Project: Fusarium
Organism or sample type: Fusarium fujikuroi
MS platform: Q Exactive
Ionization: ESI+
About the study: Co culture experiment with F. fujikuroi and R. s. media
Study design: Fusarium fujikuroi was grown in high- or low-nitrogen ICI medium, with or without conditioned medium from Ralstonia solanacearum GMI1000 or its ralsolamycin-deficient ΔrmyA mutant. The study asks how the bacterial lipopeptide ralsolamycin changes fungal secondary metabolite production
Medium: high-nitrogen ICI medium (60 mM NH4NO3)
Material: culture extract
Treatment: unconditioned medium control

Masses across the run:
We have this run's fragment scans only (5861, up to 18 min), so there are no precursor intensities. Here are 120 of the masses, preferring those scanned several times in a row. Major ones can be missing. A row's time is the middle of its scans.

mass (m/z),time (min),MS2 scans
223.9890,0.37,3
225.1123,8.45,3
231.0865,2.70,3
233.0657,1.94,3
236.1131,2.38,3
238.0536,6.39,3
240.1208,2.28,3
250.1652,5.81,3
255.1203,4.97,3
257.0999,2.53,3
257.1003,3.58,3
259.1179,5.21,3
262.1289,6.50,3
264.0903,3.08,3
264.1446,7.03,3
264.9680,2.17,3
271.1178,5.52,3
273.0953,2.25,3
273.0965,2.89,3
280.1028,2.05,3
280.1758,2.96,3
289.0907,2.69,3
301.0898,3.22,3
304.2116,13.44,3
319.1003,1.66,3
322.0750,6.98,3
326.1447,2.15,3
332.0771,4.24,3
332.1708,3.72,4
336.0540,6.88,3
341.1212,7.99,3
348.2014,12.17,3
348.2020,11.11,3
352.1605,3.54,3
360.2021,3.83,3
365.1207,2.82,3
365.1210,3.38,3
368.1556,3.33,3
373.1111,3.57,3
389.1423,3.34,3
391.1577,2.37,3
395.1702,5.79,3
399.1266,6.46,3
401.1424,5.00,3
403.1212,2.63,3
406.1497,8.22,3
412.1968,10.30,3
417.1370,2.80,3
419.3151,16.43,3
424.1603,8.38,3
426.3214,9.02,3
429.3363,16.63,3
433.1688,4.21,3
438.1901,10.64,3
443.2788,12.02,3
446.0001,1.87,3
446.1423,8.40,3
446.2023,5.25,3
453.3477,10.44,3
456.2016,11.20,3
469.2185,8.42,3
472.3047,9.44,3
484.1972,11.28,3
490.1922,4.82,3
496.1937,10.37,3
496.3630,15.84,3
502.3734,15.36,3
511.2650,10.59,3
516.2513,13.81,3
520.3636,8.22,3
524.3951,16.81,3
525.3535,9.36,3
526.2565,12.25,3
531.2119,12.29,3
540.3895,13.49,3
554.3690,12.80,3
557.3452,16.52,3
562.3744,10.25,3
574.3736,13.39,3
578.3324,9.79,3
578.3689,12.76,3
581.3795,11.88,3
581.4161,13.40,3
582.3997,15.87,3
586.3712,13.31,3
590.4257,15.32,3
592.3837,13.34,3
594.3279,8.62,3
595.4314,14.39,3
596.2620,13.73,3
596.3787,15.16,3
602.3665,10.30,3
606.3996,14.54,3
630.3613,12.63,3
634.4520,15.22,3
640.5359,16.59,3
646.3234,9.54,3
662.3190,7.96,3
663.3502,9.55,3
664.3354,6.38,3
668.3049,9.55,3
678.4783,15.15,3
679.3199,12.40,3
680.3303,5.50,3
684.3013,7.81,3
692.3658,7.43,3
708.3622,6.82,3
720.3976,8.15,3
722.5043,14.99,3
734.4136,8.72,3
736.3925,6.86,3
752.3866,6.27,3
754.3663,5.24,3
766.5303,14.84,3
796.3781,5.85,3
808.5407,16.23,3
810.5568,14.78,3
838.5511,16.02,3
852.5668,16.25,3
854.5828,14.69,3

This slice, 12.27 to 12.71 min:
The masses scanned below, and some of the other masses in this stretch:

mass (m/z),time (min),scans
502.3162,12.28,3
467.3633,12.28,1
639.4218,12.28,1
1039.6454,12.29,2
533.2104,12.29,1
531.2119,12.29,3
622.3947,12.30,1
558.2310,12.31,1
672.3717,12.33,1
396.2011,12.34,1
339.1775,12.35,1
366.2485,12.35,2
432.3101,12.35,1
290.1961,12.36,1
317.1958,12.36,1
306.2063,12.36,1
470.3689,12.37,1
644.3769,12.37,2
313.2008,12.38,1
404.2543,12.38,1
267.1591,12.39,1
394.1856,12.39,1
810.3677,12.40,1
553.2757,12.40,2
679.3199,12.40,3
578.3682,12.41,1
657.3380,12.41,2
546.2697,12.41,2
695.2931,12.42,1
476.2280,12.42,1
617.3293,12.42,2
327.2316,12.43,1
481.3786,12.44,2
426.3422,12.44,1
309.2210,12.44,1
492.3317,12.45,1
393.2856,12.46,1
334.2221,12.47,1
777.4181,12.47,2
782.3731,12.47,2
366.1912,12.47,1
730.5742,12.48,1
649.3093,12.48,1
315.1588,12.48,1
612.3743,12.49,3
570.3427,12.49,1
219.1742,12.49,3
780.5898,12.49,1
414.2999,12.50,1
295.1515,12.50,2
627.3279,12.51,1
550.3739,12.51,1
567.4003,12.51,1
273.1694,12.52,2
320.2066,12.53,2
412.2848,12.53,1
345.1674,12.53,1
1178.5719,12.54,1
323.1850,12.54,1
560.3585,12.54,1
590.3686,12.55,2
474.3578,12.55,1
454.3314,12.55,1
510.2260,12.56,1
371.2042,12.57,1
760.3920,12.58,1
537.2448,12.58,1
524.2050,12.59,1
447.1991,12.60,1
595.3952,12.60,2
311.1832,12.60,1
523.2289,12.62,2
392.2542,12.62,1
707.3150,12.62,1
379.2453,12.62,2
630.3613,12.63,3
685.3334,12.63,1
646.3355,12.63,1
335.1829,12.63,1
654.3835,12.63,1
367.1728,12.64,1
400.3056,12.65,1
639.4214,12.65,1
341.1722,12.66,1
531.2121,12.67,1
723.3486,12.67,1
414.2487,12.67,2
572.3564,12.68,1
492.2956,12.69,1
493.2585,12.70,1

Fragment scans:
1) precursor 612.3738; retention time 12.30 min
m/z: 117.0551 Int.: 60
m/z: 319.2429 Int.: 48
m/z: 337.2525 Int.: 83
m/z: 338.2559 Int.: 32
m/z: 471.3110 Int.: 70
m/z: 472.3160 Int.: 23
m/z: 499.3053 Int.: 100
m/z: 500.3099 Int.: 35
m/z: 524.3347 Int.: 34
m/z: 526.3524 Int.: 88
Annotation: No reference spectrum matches. No confident formula. Small ions: 117.0551 C5H9O3+.

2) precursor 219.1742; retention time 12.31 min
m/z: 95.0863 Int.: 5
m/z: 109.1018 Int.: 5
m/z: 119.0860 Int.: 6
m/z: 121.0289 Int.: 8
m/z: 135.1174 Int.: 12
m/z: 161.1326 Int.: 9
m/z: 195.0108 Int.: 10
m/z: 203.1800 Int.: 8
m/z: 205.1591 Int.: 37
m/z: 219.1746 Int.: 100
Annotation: The ion is C15H23O+.
Peak assignments:
  219.1746 C15H23O+ (precursor)
  205.1591 C14H21O+ loss of CH2
  161.1326 C12H17+ loss of C3H6O
  135.1174 C10H15+ loss of C5H8O
  119.0860 C9H11+ loss of C6H12O
  109.1018 C8H13+ loss of C7H10O
  95.0863 C7H11+ loss of C8H12O
Candidates for C15H24O2 [M+H-H2O]+, with the chance of each:
  2,6-di-tert-butyl-4-methoxyphenol, COc1cc(C(C)(C)C)c(O)c(C(C)(C)C)c1, p=0.12
  3,5-Di-tert-butyl-4-hydroxybenzyl alcohol, CC(C)(C)c1cc(CO)cc(C(C)(C)C)c1O, p=0.10
  something else, p=0.78

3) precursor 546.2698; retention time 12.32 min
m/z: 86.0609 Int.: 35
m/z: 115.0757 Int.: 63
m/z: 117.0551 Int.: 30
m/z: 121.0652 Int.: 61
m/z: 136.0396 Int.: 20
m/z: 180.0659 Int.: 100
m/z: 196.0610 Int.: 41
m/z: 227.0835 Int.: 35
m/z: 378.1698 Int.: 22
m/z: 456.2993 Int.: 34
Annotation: Likely formula C29H39NO9 ([M+H]+, ion C29H40NO9+).
Peak assignments:
  378.1698 C20H26O7+•
  196.0610 C9H10NO4+
  180.0659 C9H10NO3+
  136.0396 C7H6NO2+
  121.0652 C8H9O+
  117.0551 C5H9O3+
  115.0757 C6H11O2+
  86.0609 C4H8NO+

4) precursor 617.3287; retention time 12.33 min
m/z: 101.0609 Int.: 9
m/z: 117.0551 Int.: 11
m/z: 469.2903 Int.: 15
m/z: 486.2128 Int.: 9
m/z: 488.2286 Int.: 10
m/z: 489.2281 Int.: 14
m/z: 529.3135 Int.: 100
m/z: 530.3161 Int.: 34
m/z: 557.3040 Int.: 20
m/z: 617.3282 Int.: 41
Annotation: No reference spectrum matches. No confident formula. Small ions: 117.0551 C5H9O3+.

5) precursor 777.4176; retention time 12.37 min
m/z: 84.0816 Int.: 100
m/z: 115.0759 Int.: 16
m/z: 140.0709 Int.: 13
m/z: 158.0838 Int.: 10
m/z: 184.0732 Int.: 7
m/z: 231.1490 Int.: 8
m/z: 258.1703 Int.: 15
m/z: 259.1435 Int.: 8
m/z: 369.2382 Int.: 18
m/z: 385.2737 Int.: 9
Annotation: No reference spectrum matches. No confident formula. Small ions: 140.0709 C7H10NO2+, 115.0759 C6H11O2+, 84.0816 C5H10N+. Commonly read as 84.0816 (lysine or pipecolate immonium), though other structures fit.

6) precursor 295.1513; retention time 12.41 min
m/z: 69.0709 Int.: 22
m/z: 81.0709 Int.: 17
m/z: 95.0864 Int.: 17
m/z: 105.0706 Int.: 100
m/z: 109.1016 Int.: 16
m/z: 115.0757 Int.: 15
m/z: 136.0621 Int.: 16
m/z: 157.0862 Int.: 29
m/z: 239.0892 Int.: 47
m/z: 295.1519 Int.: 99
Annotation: Best ion formula, uncertain: C14H24NaO5+. Another ion of the same compound would help confirm this.
Peak assignments:
  295.1519 C14H24NaO5+ (precursor)
  239.0892 C10H16NaO5+ loss of C4H8
  157.0862 C8H13O3+ loss of C6H11NaO2
  115.0757 C6H11O2+ loss of C8H13NaO3
  109.1016 C8H13+ loss of C6H11NaO5
  105.0706 C8H9+
  95.0864 C7H11+
  81.0709 C6H9+
  69.0709 C5H9+

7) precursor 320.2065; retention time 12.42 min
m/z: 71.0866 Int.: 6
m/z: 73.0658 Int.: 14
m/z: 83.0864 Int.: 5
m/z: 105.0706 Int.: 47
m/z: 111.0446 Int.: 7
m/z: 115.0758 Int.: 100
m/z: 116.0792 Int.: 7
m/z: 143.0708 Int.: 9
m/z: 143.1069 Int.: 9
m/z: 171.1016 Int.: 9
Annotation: Likely formula C15H26O6 ([M+NH4]+, ion C15H30NO6+).
Peak assignments:
  171.1016 C9H15O3+ loss of C6H15NO3
  143.1069 C8H15O2+ loss of C7H15NO4
  115.0758 C6H11O2+
  111.0446 C6H7O2+
  105.0706 C8H9+
  83.0864 C6H11+
  73.0658 C4H9O+
  71.0866 C5H11+

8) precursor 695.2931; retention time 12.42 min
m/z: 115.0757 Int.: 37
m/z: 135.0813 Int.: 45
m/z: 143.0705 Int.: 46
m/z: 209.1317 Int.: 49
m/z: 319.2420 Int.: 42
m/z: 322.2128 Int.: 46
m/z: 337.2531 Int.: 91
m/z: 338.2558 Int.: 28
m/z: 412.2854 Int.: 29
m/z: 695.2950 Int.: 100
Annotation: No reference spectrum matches. No confident formula. Small ions: 135.0813 C9H11O+, 115.0757 C6H11O2+.

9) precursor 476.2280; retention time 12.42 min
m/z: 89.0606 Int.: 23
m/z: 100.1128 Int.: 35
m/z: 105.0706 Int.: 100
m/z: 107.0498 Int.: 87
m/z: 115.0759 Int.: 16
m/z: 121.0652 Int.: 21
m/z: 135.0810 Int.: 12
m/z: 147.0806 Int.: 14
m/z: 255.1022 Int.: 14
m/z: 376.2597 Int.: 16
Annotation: Best ion formula, uncertain: C25H34NO8+.
Peak assignments:
  255.1022 C16H15O3+
  147.0806 C10H11O+
  135.0810 C9H11O+
  121.0652 C8H9O+
  115.0759 C6H11O2+
  107.0498 C7H7O+
  105.0706 C8H9+
  89.0606 C4H9O2+

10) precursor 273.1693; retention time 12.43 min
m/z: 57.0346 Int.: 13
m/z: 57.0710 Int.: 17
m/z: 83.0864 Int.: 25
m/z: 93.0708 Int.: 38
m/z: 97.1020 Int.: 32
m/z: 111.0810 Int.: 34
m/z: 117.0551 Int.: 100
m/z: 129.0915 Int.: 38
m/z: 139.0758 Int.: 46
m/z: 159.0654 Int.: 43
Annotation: Best ion formula, uncertain: C14H25O5+.
Peak assignments:
  159.0654 C7H11O4+ loss of C7H14O
  139.0758 C8H11O2+ loss of C6H14O3
  129.0915 C7H13O2+ loss of C7H12O3
  117.0551 C5H9O3+ loss of C9H16O2
  111.0810 C7H11O+ loss of C7H14O4
  97.1020 C7H13+ loss of C7H12O5
  93.0708 C7H9+ loss of C7H16O5
  83.0864 C6H11+ loss of C8H14O5
  57.0710 C4H9+
Candidates for C14H24O5 [M+H]+, with the chance of each:
  CC(=O)OC1CCC2(C)OC1(C)OC2OC(C)(C)C, p=0.13
  something else, p=0.87

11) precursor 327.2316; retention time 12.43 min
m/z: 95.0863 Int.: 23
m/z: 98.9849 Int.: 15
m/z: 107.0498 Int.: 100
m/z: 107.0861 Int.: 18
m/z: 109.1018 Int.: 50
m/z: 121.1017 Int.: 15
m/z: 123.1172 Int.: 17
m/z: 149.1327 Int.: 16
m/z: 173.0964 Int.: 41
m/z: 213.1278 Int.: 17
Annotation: Likely formula C22H30O2 ([M+H]+, ion C22H31O2+).
Peak assignments:
  213.1278 C15H17O+ loss of C7H14O
  173.0964 C12H13O+ loss of C10H18O
  149.1327 C11H17+ loss of C11H14O2
  123.1172 C9H15+
  121.1017 C9H13+
  109.1018 C8H13+
  107.0861 C8H11+
  107.0498 C7H7O+
  95.0863 C7H11+

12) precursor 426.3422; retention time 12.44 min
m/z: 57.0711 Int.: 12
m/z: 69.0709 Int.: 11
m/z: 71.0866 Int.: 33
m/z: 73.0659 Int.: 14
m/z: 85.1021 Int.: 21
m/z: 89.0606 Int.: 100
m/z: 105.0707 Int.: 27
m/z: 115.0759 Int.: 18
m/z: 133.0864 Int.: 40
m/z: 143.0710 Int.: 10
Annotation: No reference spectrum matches. No confident formula. Small ions: 133.0864 C6H13O3+, 115.0759 C6H11O2+, 105.0707 C8H9+, 89.0606 C4H9O2+, 85.1021 C6H13+. Commonly read as 133.0864 (polyethylene glycol unit), 89.0606 (polyethylene glycol unit), though other structures fit.

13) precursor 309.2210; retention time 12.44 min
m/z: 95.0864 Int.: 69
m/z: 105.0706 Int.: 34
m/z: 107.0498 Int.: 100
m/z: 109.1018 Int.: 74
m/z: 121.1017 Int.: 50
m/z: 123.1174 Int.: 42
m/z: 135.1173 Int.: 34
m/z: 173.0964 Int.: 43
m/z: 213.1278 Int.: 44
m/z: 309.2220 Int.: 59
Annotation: Appears at about the same time as scan 11, and together they fit one molecule, C22H30O2, as [M+H]+ there and [M+H-H2O]+ here. That would make the ion C22H29O+.
Peak assignments:
  309.2220 C22H29O+ (precursor)
  213.1278 C15H17O+ loss of C7H12
  173.0964 C12H13O+ loss of C10H16
  135.1173 C10H15+ loss of C12H14O
  123.1174 C9H15+ loss of C13H14O
  121.1017 C9H13+ loss of C13H16O
  109.1018 C8H13+
  107.0498 C7H7O+
  105.0706 C8H9+
  95.0864 C7H11+

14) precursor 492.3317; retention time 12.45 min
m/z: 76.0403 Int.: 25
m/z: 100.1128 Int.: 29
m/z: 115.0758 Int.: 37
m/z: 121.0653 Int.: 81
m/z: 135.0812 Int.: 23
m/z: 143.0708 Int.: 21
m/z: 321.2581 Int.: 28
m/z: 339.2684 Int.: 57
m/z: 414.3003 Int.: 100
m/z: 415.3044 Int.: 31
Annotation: Likely formula C28H45NO6 ([M+H]+, ion C28H46NO6+). Likely class: Steroids and steroid derivatives.
Peak assignments:
  414.3003 C26H40NO3+ loss of C2H6O3
  339.2684 C24H35O+ loss of C4H11NO5
  135.0812 C9H11O+
  121.0653 C8H9O+
  115.0758 C6H11O2+
  100.1128 C6H14N+
  76.0403 C2H6NO2+

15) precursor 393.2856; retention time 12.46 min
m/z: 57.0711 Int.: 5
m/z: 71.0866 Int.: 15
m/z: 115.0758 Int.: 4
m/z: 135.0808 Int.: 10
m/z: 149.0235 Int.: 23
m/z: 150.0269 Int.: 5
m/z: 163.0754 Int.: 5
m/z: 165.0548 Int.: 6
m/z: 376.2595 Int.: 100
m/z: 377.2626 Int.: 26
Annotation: Best ion formula, uncertain: C21H37N4O3+.
Peak assignments:
  376.2595 C21H34N3O3+ loss of NH3
  165.0548 C9H9O3+
  163.0754 C10H11O2+
  149.0235 C8H5O3+
  135.0808 C9H11O+
  115.0758 C6H11O2+
  71.0866 C5H11+
Candidates for C21H33N3O3 [M+NH4]+, with the chance of each:
  CC(C)(C)C(=O)Nc1cc(NC(=O)C(C)(C)C)cc(NC(=O)C(C)(C)C)c1, p=0.25
  something else, p=0.75

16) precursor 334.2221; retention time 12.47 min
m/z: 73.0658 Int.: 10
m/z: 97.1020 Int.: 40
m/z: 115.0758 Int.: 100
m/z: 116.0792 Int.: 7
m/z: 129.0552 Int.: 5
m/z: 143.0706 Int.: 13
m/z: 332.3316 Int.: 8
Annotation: Likely formula C16H28O6 ([M+NH4]+, ion C16H32NO6+).
Peak assignments:
  129.0552 C6H9O3+
  115.0758 C6H11O2+
  97.1020 C7H13+
  73.0658 C4H9O+

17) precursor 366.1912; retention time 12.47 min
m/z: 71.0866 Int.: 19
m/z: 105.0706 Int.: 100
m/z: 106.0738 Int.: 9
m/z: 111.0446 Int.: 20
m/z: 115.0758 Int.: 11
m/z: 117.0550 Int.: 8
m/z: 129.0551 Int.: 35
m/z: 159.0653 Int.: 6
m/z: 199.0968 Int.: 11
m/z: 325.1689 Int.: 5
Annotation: Best ion formula, uncertain: C19H28NO6+.
Peak assignments:
  199.0968 C10H15O4+ loss of C9H13NO2
  159.0653 C7H11O4+
  129.0551 C6H9O3+
  117.0550 C5H9O3+
  115.0758 C6H11O2+
  111.0446 C6H7O2+
  105.0706 C8H9+
  71.0866 C5H11+

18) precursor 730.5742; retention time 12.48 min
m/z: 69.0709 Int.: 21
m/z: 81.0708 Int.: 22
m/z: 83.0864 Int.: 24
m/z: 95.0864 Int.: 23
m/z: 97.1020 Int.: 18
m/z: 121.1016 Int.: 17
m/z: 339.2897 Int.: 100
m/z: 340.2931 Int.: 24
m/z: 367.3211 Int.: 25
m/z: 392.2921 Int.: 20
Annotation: The ion is C41H81NO7P+. Likely class: Glycerophospholipids.
Peak assignments:
  392.2921 C20H43NO4P+
  367.3211 C23H43O3+
  339.2897 C21H39O3+
  121.1016 C9H13+
  97.1020 C7H13+
  95.0864 C7H11+
  83.0864 C6H11+
  81.0708 C6H9+
  69.0709 C5H9+

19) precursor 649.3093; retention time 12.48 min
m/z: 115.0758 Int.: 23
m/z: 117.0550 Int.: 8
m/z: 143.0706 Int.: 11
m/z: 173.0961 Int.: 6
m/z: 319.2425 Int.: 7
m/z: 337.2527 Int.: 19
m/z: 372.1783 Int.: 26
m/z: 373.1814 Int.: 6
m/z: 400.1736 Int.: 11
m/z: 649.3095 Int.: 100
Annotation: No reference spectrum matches. Candidate ion formulas, none certain: C29H50N2O12P+, score 0.10; C34H46N2NaO9+, score 0.09. Small ions: 117.0550 C5H9O3+, 115.0758 C6H11O2+.

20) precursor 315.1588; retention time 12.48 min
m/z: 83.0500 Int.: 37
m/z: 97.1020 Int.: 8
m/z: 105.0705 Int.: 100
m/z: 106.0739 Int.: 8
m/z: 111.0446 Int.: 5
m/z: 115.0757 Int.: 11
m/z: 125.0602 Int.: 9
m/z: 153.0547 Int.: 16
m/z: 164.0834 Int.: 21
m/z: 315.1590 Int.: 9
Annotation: Likely formula C19H22O4 ([M+H]+, ion C19H23O4+).
Peak assignments:
  315.1590 C19H23O4+ (precursor)
  164.0834 C10H12O2+•
  153.0547 C8H9O3+ loss of C11H14O
  125.0602 C7H9O2+ loss of C12H14O2
  115.0757 C6H11O2+
  111.0446 C6H7O2+
  105.0705 C8H9+
  97.1020 C7H13+
  83.0500 C5H7O+

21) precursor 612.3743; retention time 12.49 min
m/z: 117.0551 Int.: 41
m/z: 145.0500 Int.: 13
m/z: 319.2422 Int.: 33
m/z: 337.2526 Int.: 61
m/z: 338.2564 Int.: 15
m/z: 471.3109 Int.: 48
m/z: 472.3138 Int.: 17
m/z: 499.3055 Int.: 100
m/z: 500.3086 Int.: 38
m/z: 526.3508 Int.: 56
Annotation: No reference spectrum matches. No confident formula. Small ions: 117.0551 C5H9O3+.

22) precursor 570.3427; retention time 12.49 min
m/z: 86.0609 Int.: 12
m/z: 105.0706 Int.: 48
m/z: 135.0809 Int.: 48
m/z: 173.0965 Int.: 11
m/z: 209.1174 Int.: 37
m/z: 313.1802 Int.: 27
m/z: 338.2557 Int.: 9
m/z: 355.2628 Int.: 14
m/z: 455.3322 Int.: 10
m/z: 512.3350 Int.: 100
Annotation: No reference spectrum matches. No confident formula. Small ions: 135.0809 C9H11O+, 105.0706 C8H9+, 86.0609 C4H8NO+.

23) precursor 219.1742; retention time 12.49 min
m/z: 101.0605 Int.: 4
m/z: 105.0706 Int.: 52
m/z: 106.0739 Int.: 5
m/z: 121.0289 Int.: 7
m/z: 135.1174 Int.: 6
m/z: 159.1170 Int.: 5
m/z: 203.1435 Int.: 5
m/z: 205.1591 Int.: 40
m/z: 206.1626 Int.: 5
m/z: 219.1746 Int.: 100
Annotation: The ion is C15H23O+.
Peak assignments:
  219.1746 C15H23O+ (precursor)
  205.1591 C14H21O+ loss of CH2
  203.1435 C14H19O+ loss of CH4
  159.1170 C12H15+ loss of C3H8O
  135.1174 C10H15+ loss of C5H8O
  105.0706 C8H9+ loss of C7H14O

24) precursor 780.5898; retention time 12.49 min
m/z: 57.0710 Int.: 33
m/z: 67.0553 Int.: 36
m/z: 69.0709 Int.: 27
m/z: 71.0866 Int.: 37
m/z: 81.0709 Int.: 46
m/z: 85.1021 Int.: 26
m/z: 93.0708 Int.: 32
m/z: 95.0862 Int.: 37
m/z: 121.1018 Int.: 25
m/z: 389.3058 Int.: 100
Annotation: The ion is C45H83NO7P+. Likely class: Glycerophospholipids.
Peak assignments:
  389.3058 C25H41O3+
  121.1018 C9H13+
  95.0862 C7H11+
  93.0708 C7H9+
  85.1021 C6H13+
  81.0709 C6H9+
  71.0866 C5H11+
  69.0709 C5H9+
  67.0553 C5H7+
  57.0710 C4H9+

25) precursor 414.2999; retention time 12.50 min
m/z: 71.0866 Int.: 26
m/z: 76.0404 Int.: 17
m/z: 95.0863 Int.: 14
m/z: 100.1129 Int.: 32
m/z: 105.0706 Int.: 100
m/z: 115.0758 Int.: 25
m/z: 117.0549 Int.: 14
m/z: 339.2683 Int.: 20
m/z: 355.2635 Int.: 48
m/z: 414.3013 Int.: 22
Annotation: The ion is C26H40NO3+. May be an in-source fragment.
Peak assignments:
  414.3013 C26H40NO3+ (precursor)
  355.2635 C24H35O2+ loss of C2H5NO
  339.2683 C24H35O+ loss of C2H5NO2
  117.0549 C5H9O3+
  115.0758 C6H11O2+
  105.0706 C8H9+
  100.1129 C6H14N+
  95.0863 C7H11+
  76.0404 C2H6NO2+
  71.0866 C5H11+

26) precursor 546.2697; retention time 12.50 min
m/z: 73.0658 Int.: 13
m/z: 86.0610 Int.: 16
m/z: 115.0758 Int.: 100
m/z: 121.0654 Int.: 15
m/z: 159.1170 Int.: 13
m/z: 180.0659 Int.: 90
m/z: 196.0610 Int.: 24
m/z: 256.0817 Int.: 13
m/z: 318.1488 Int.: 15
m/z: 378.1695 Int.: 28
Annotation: Likely formula C29H39NO9 ([M+H]+, ion C29H40NO9+).
Peak assignments:
  378.1695 C20H26O7+•
  256.0817 C11H14NO6+
  196.0610 C9H10NO4+
  180.0659 C9H10NO3+
  159.1170 C12H15+
  121.0654 C8H9O+
  115.0758 C6H11O2+
  86.0610 C4H8NO+
  73.0658 C4H9O+

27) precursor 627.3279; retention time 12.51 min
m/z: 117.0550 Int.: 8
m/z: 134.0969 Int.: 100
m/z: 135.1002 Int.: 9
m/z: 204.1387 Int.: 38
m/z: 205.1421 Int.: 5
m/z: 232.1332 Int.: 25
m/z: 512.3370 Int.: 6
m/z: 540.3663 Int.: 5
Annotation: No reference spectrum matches. No confident formula. Small ions: 134.0969 C9H12N+, 117.0550 C5H9O3+.

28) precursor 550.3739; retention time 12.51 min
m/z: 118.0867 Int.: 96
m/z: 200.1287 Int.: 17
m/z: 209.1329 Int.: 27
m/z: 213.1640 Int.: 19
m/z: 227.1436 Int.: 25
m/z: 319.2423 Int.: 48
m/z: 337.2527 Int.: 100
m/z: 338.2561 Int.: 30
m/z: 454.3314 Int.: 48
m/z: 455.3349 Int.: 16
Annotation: Likely formula C31H51NO7 ([M+H]+, ion C31H52NO7+). Likely class: Steroids and steroid derivatives.
Peak assignments:
  454.3314 C29H44NO3+
  227.1436 C16H19O+
  213.1640 C16H21+
  209.1329 C16H17+
  200.1287 C10H18NO3+
  118.0867 C5H12NO2+

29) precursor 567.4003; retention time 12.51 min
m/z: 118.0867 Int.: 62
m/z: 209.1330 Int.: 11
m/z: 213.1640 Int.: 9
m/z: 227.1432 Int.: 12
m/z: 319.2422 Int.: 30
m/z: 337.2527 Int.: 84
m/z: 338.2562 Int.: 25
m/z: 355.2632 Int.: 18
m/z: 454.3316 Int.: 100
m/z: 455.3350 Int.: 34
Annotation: Elutes with scan 28, and the two masses fit one molecule, C31H51NO7, as [M+H]+ there and [M+NH4]+ here. The ion is then C31H55N2O7+.

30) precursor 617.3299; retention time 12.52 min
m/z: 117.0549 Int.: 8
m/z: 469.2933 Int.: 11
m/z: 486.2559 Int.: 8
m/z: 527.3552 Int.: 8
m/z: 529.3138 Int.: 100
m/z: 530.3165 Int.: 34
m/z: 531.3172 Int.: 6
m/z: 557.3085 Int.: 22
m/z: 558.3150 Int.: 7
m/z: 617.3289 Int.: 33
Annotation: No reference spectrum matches. No confident formula. Small ions: 117.0549 C5H9O3+.

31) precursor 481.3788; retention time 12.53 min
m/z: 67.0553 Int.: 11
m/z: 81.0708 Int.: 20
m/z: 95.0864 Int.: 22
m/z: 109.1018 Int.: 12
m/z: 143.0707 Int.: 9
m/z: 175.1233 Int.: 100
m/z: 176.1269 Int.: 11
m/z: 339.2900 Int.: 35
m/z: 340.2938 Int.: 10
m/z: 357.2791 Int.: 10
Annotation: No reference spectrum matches. No confident formula. Small ions: 109.1018 C8H13+, 95.0864 C7H11+, 81.0708 C6H9+.

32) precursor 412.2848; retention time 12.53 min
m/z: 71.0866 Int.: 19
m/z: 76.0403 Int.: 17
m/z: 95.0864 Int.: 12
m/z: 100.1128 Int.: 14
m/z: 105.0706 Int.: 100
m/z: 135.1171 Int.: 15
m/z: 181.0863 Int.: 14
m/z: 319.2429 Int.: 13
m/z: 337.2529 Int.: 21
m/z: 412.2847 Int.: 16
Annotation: Likely formula C26H41NO5 ([M+H-2H2O]+, ion C26H38NO3+).
Peak assignments:
  412.2847 C26H38NO3+ (precursor)
  337.2529 C24H33O+ loss of C2H5NO2
  319.2429 C24H31+ loss of C2H7NO3
  181.0863 C10H13O3+
  135.1171 C10H15+
  105.0706 C8H9+
  100.1128 C6H14N+
  95.0864 C7H11+
  76.0403 C2H6NO2+
  71.0866 C5H11+

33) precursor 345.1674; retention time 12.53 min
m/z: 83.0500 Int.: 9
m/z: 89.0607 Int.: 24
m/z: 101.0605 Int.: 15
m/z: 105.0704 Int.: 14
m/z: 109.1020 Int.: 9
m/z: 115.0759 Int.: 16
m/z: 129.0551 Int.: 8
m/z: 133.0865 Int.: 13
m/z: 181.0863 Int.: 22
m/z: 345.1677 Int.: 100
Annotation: Likely formula C18H26O5 ([M+Na]+, ion C18H26NaO5+). Another ion of the same compound would help confirm this.
Peak assignments:
  345.1677 C18H26NaO5+ (precursor)
  181.0863 C10H13O3+ loss of C8H13NaO2
  129.0551 C6H9O3+
  115.0759 C6H11O2+
  109.1020 C8H13+
  105.0704 C8H9+
  101.0605 C5H9O2+
  83.0500 C5H7O+

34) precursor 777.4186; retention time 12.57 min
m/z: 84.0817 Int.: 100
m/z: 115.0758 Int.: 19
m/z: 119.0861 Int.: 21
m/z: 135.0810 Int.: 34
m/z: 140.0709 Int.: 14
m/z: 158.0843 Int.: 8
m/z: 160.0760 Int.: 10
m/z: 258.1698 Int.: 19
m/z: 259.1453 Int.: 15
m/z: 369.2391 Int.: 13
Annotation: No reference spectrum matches. No confident formula. Small ions: 140.0709 C7H10NO2+, 135.0810 C9H11O+, 119.0861 C9H11+, 115.0758 C6H11O2+, 84.0817 C5H10N+. Commonly read as 84.0817 (lysine or pipecolate immonium), though other structures fit.

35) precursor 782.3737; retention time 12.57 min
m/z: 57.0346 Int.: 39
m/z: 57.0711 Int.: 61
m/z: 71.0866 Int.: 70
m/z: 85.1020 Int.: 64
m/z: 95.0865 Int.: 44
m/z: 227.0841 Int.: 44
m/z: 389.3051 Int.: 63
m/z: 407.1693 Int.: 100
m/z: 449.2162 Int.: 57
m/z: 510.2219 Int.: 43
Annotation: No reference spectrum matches. No confident formula. Small ions: 95.0865 C7H11+, 85.1020 C6H13+.

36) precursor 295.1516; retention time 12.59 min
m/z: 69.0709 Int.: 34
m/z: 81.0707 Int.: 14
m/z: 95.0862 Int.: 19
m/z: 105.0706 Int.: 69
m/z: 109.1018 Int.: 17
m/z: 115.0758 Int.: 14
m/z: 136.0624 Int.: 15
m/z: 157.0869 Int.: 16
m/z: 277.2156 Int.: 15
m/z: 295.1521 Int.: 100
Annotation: Likely formula C14H24O5 ([M+Na]+, ion C14H24NaO5+). Another ion of the same compound would help confirm this.
Peak assignments:
  295.1521 C14H24NaO5+ (precursor)
  157.0869 C8H13O3+ loss of C6H11NaO2
  115.0758 C6H11O2+ loss of C8H13NaO3
  109.1018 C8H13+ loss of C6H11NaO5
  105.0706 C8H9+
  95.0862 C7H11+
  81.0707 C6H9+
  69.0709 C5H9+

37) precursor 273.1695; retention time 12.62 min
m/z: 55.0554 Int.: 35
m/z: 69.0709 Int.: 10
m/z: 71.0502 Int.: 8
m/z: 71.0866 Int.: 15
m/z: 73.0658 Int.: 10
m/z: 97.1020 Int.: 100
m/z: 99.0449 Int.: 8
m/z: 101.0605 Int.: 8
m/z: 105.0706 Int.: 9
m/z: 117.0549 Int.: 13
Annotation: Best ion formula, uncertain: C14H25O5+.
Peak assignments:
  117.0549 C5H9O3+ loss of C9H16O2
  105.0706 C8H9+
  101.0605 C5H9O2+ loss of C9H16O3
  99.0449 C5H7O2+ loss of C9H18O3
  97.1020 C7H13+ loss of C7H12O5
  73.0658 C4H9O+
  71.0866 C5H11+
  71.0502 C4H7O+
  69.0709 C5H9+
  55.0554 C4H7+

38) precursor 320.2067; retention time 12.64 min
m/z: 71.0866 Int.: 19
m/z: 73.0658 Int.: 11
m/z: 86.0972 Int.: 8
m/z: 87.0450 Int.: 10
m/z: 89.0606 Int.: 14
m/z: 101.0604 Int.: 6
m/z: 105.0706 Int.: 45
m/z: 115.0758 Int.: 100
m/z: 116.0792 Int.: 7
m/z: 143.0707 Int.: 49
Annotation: Likely formula C15H26O6 ([M+NH4]+, ion C15H30NO6+).
Peak assignments:
  115.0758 C6H11O2+
  105.0706 C8H9+
  101.0604 C5H9O2+
  89.0606 C4H9O2+
  87.0450 C4H7O2+
  73.0658 C4H9O+
  71.0866 C5H11+

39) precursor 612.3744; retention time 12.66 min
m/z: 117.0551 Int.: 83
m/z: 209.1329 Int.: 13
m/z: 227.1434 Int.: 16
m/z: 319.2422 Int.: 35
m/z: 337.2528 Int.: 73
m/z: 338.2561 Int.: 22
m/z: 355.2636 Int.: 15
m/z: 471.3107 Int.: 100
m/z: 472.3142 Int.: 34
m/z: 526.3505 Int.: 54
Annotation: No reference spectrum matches. No confident formula. Small ions: 117.0551 C5H9O3+.

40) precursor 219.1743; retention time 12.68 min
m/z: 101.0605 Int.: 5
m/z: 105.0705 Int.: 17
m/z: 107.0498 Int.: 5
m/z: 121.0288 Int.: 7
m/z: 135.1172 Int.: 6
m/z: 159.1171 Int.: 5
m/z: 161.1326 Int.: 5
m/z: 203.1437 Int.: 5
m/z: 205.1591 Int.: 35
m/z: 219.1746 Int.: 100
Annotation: The ion is C15H23O+.
Peak assignments:
  219.1746 C15H23O+ (precursor)
  205.1591 C14H21O+ loss of CH2
  203.1437 C14H19O+ loss of CH4
  161.1326 C12H17+ loss of C3H6O
  159.1171 C12H15+ loss of C3H8O
  135.1172 C10H15+ loss of C5H8O
  107.0498 C7H7O+ loss of C8H16
  105.0705 C8H9+ loss of C7H14O
Candidates for C15H24O2 [M+H-H2O]+, with the chance of each:
  2,6-di-tert-butyl-4-methoxyphenol, COc1cc(C(C)(C)C)c(O)c(C(C)(C)C)c1, p=0.12
  3,5-Di-tert-butyl-4-hydroxybenzyl alcohol, CC(C)(C)c1cc(CO)cc(C(C)(C)C)c1O, p=0.10
  something else, p=0.78

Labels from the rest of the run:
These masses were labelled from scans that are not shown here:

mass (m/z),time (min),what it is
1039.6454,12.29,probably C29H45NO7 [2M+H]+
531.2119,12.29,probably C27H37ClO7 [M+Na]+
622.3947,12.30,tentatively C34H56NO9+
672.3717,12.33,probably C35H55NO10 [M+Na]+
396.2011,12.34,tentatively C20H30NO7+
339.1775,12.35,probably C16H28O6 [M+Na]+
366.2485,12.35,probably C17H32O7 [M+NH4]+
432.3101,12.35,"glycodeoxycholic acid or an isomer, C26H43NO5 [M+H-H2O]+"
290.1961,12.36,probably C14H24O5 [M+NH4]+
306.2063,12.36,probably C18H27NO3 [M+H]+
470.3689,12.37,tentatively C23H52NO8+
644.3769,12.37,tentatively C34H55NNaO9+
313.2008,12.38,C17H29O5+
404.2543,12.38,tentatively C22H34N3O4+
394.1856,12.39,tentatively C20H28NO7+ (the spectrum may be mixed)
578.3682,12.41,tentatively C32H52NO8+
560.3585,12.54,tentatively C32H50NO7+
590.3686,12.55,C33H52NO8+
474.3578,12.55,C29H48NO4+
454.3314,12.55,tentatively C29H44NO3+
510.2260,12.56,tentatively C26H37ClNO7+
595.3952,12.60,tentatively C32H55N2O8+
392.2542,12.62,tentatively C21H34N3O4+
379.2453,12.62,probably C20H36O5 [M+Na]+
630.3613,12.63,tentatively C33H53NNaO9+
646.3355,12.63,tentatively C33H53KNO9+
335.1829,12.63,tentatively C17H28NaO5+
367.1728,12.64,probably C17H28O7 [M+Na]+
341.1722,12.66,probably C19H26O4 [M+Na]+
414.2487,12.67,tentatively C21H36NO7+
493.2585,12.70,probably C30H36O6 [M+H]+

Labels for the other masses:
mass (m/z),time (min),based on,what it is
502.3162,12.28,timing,probably [M+H-H2O]+ of the molecule that gives 1039.6454 (C29H45NO7)
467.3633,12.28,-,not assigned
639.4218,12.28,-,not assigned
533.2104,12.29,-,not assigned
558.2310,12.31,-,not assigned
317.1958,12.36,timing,probably [M+H]+ of the molecule that gives 339.1775 (C16H28O6)
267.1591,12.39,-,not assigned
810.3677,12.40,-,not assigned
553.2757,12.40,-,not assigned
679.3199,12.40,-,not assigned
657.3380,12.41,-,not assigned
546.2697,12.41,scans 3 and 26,probably C29H39NO9 [M+H]+
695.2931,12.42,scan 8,not assigned
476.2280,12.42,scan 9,tentatively C25H34NO8+
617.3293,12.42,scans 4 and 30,not assigned
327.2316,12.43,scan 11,probably C22H30O2 [M+H]+
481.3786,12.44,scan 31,not assigned
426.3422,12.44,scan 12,not assigned
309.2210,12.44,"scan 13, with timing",probably [M+H-H2O]+ of the molecule that gives 327.2316 (C22H30O2)
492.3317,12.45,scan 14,probably C28H45NO6 [M+H]+
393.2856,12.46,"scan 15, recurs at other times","tentatively C21H37N4O3+ (perhaps background, or a peak's tail)"
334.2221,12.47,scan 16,probably C16H28O6 [M+NH4]+
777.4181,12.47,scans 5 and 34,not assigned
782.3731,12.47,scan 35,not assigned
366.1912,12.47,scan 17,tentatively C19H28NO6+
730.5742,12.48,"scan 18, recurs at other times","C41H81NO7P+ (perhaps background, or a peak's tail)"
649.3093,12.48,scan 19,not assigned
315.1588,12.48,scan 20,probably C19H22O4 [M+H]+
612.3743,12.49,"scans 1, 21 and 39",not assigned
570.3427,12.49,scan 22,not assigned
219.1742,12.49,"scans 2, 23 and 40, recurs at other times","C15H23O+ (perhaps background, or a peak's tail)"
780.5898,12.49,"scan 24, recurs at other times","C45H83NO7P+ (perhaps background, or a peak's tail)"
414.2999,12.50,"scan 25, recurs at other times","C26H40NO3+ (perhaps background, or a peak's tail)"
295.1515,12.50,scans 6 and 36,probably C14H24O5 [M+Na]+
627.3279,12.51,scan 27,not assigned
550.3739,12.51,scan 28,probably C31H51NO7 [M+H]+
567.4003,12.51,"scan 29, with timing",probably [M+NH4]+ of the molecule that gives 550.3739 (C31H51NO7)
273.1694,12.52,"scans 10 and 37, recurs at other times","tentatively C14H25O5+ (perhaps background, or a peak's tail)"
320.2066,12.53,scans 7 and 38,probably C15H26O6 [M+NH4]+
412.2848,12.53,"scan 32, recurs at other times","probably C26H41NO5 [M+H-2H2O]+ (perhaps background, or a peak's tail)"
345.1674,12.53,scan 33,probably C18H26O5 [M+Na]+
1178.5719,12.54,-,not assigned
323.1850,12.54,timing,probably [M+H]+ of the molecule that gives 345.1674 (C18H26O5)
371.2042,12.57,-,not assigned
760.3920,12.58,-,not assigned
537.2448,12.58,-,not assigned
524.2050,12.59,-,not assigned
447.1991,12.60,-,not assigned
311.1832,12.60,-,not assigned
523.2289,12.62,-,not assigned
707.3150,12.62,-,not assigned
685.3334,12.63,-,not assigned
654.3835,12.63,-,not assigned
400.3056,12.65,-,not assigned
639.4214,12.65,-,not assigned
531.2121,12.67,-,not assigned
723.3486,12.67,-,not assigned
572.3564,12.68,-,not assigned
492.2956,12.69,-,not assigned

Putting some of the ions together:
- At 12.29 min, 2 masses probably come from one molecule, C29H45NO7: 1039.6454 [2M+H]+ and 502.3162 [M+H-H2O]+.
- At 12.35 min, 2 masses probably come from one molecule, C16H28O6: 339.1775 [M+Na]+ and 317.1958 [M+H]+.
- At 12.43 min, 2 masses probably come from one molecule, C22H30O2: 327.2316 [M+H]+ and 309.2210 [M+H-H2O]+.
- At 12.51 min, 2 masses probably come from one molecule, C31H51NO7: 550.3739 [M+H]+ and 567.4003 [M+NH4]+.
- At 12.53 min, 2 masses probably come from one molecule, C18H26O5: 345.1674 [M+Na]+ and 323.1850 [M+H]+.